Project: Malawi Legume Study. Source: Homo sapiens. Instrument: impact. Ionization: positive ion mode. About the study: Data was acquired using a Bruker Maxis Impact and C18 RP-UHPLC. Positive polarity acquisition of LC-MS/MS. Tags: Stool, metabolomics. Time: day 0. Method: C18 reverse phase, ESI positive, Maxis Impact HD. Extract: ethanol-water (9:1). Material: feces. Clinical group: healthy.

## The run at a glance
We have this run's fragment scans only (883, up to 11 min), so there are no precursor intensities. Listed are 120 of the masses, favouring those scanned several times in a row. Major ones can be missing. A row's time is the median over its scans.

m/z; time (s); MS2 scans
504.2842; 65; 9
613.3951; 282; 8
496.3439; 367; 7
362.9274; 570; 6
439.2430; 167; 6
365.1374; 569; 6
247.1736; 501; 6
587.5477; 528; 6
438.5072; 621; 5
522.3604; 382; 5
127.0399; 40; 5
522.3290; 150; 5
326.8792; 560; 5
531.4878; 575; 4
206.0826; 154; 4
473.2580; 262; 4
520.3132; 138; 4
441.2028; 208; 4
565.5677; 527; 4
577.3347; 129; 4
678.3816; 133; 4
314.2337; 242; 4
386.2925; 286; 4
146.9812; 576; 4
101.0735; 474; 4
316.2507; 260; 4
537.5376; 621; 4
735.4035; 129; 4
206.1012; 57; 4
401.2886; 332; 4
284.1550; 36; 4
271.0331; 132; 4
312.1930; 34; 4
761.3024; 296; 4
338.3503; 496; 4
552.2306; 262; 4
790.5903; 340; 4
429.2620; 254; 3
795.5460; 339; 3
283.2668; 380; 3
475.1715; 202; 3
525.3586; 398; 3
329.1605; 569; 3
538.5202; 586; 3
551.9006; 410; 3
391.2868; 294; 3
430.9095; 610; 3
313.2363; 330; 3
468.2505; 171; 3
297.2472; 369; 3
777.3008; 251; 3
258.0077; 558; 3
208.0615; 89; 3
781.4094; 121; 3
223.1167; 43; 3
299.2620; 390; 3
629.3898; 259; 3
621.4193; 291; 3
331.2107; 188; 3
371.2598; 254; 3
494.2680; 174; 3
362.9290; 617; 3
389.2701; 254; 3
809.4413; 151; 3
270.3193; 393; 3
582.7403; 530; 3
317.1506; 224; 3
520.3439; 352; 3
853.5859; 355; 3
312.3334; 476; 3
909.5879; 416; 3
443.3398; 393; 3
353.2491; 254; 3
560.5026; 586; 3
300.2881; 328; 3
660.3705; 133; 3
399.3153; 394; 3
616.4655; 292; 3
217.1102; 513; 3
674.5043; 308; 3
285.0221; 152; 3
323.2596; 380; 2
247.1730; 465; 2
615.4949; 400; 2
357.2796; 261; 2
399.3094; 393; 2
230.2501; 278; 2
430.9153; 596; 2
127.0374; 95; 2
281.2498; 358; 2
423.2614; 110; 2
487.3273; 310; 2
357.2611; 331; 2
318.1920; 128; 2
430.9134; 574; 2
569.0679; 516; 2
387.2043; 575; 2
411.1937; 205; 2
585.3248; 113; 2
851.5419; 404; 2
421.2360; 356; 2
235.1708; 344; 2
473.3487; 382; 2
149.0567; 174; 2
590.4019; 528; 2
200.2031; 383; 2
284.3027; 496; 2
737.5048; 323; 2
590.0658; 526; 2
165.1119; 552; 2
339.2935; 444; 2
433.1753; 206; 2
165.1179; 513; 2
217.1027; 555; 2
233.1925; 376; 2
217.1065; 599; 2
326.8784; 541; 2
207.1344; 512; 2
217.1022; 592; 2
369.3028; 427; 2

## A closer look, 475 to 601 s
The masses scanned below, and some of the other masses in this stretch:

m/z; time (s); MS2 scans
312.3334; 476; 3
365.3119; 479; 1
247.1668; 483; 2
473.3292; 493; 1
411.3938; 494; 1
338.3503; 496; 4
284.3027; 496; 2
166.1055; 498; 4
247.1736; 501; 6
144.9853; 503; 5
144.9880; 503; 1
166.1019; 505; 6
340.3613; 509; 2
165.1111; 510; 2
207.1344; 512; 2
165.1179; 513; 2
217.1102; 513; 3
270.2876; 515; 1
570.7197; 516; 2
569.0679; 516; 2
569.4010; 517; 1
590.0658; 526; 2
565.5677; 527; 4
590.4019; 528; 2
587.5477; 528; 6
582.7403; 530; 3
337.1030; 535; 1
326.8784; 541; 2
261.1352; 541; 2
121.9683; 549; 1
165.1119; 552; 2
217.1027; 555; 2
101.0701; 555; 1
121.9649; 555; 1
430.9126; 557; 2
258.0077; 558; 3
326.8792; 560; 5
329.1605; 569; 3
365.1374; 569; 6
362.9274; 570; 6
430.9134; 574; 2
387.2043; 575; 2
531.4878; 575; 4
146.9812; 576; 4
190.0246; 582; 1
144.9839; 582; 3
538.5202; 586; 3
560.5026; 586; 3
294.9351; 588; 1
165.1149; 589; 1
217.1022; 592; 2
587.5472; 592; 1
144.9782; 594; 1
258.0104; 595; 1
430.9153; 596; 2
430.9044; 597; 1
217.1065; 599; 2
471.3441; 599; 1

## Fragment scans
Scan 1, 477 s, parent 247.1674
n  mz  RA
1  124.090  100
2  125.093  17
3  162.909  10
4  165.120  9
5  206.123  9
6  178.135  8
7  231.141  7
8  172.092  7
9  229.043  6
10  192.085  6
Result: Best ion formula, uncertain: C16H23O2+. A better scan would help confirm this.

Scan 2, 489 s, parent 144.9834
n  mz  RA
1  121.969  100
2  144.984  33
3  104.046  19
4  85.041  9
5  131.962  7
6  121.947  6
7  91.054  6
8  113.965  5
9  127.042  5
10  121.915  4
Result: Best ion formula, uncertain: C5H2N2NaS+. A better scan would help confirm this. Much of the strong signal is not assigned to this ion.

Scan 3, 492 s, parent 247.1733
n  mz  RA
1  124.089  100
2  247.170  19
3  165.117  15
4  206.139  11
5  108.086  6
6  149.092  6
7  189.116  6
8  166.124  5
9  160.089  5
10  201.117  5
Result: The ion at 124.089 would be the monomer if this is a proton-bound dimer. Tentative formulas, best first: C13H27O2S+ 0.11.

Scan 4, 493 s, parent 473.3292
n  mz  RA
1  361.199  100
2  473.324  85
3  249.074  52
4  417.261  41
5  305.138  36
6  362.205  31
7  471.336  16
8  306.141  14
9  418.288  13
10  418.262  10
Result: Likely formula C29H44O5 ([M+H]+, ion C29H45O5+). A better scan would help confirm this. Estimated probability 0.74.
Annotated peaks:
473.324 = C29H45O5+ (precursor)
417.261 = C25H37O5+ loss of C4H8
361.199 = C21H29O5+
305.138 = C17H21O5+
Structure candidates for C29H44O5 [M+H]+, most likely first:
CC(C=O)=CC=COC(=O)CC(C)C1CCC2C3C(O)CC4CC(O)CCC4(C)C3CCC12C, p=0.10
not listed, p=0.90

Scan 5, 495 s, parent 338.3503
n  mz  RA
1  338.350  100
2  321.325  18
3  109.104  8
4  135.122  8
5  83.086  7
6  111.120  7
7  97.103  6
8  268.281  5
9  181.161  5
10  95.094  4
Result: Precursor loses NH3 to 321.325. Small ions: 83.086 C6H11+.

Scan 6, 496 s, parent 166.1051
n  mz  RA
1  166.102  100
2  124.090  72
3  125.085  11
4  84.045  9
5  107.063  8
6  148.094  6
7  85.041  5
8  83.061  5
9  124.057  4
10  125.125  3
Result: Small ions: 83.061 C4H7N2+.

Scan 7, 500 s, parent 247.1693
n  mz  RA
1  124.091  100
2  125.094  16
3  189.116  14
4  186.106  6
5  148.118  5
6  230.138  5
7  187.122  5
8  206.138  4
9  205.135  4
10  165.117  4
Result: Best ion formula, uncertain: C16H23O2+. A better scan would help confirm this. Much of the strong signal is not assigned to this ion.

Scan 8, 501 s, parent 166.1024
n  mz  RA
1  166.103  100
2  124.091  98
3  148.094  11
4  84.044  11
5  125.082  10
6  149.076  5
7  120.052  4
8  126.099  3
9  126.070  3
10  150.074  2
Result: Precursor loses C2H2O to 124.091.

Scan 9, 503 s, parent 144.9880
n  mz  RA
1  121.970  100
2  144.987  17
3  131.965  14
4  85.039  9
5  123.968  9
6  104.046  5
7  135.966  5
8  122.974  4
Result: Likely inorganic or metal-containing ion. Estimated probability 0.80.

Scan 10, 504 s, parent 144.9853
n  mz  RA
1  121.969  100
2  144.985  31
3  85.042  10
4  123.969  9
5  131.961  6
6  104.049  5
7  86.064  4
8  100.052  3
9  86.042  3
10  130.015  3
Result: Best ion formula, uncertain: C5H2N2NaS+. Much of the strong signal is not assigned to this ion.

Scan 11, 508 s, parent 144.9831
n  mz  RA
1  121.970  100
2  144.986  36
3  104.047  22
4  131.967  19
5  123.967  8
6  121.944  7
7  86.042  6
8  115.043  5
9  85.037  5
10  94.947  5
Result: Best ion formula, uncertain: C5H2N2NaS+. This spectrum alone may not be enough to confirm it. Much of the strong signal is not assigned to this ion.

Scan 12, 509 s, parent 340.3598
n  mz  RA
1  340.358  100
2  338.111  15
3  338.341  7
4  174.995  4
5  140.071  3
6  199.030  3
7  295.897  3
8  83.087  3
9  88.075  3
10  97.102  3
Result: Best ion formula, uncertain: C22H46NO+. A better scan would help confirm this.

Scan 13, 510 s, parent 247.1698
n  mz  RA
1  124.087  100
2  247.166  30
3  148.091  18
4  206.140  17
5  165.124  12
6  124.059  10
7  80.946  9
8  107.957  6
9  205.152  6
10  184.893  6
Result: Best ion formula, uncertain: C16H23O2+. A better scan would help confirm this. Much of the strong signal is not assigned to this ion.

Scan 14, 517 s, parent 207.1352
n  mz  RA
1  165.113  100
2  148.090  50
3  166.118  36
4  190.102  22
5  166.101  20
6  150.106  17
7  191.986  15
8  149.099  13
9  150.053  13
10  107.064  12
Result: Ion formula C9H15N6+; adduct and structure open. This ion alone may not settle the call.

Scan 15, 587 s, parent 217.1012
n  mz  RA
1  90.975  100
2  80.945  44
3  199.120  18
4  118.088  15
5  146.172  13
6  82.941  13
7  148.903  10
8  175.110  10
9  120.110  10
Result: Likely inorganic or metal-containing ion. A better scan would help confirm this. Estimated probability 0.59.

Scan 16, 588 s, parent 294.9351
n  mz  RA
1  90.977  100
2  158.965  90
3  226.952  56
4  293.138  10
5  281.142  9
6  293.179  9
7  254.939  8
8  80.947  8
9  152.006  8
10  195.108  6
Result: Likely inorganic or metal-containing ion. Estimated probability 0.80.

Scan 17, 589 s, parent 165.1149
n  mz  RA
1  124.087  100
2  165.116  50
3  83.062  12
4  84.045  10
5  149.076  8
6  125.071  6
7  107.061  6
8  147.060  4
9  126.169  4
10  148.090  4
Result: Tentative formulas, best first: C8H13N4+ 0.51. If C8H13N4+: assigned product ions: 124.087 C6H10N3+, 107.061 C6H7N2+, 83.062 C4H7N2+.

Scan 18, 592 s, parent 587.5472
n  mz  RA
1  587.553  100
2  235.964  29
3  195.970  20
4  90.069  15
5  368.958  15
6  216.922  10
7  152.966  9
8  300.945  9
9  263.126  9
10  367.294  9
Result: Best ion formula, uncertain: C36H72N2NaO2+. This ion alone may not settle the call.

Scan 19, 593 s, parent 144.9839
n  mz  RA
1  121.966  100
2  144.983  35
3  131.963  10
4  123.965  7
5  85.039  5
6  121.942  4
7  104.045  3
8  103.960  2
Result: Best ion formula, uncertain: C5H2N2NaS+. A better scan would help confirm this. Much of the strong signal is not assigned to this ion.

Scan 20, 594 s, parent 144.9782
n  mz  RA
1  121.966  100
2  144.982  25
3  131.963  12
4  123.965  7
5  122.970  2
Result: Likely inorganic or metal-containing ion. Estimated probability 0.80.

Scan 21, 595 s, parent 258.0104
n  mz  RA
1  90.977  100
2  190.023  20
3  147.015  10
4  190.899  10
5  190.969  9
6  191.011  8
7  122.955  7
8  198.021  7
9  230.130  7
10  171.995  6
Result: Likely inorganic or metal-containing ion. Estimated probability 0.80.

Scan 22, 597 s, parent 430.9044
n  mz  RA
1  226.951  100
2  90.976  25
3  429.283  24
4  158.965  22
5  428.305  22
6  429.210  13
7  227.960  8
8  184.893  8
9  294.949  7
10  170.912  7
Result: Likely inorganic or metal-containing ion. A better scan would help confirm this. Estimated probability 0.72.

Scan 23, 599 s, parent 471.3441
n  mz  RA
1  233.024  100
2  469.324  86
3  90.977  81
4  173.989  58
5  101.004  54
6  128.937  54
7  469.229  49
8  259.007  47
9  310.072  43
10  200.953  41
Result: No annotation.

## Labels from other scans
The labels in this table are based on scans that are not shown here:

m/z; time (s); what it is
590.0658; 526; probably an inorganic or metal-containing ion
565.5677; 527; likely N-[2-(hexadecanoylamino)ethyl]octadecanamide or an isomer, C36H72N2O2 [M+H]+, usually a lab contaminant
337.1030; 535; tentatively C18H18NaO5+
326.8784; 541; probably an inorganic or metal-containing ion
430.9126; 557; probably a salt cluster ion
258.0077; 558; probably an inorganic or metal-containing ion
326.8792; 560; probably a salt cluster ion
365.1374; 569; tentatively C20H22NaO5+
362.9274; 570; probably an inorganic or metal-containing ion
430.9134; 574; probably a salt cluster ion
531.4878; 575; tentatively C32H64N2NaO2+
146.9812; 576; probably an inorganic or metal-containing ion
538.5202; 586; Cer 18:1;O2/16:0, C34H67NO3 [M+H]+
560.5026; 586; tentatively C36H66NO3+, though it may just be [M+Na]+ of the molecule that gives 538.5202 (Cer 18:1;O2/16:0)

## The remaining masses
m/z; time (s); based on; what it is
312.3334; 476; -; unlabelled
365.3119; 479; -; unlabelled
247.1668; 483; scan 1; tentatively C16H23O2+
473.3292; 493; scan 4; probably C29H44O5 [M+H]+
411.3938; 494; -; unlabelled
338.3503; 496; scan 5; unlabelled
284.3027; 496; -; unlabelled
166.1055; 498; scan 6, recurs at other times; unlabelled (perhaps background, or a peak's tail)
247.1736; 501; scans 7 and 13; tentatively C16H23O2+ (the spectrum may be mixed)
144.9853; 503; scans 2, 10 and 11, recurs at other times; tentatively C5H2N2NaS+ (the spectrum may be mixed) (perhaps background, or a peak's tail)
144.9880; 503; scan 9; probably an inorganic or metal-containing ion
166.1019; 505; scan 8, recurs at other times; unlabelled (perhaps background, or a peak's tail)
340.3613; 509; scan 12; tentatively C22H46NO+
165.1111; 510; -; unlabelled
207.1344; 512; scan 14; probably C9H15N6+
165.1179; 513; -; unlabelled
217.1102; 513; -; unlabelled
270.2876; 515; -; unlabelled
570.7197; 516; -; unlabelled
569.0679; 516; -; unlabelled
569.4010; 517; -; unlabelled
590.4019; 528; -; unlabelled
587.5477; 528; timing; probably [M+Na]+ of the molecule that gives 565.5677 (likely N-[2-(hexadecanoylamino)ethyl]octadecanamide or an isomer), usually a lab contaminant
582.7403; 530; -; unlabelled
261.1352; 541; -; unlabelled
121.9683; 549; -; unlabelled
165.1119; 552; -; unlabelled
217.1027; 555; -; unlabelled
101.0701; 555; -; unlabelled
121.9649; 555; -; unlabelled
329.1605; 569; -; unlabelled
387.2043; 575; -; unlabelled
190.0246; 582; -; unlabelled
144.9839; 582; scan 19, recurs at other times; tentatively C5H2N2NaS+ (the spectrum may be mixed) (perhaps background, or a peak's tail)
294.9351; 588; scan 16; probably an inorganic or metal-containing ion
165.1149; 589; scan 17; unlabelled
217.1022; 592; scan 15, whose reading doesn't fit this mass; unlabelled
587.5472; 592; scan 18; tentatively C36H72N2NaO2+
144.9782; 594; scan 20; probably an inorganic or metal-containing ion
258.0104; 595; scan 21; probably an inorganic or metal-containing ion
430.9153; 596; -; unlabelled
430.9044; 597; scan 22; probably an inorganic or metal-containing ion
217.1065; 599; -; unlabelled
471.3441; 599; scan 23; unlabelled

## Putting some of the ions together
- At 527 s, 2 masses probably come from one molecule, likely N-[2-(hexadecanoylamino)ethyl]octadecanamide or an isomer (C36H72N2O2), usually a lab contaminant: 565.5677 [M+H]+ and 587.5477 [M+Na]+.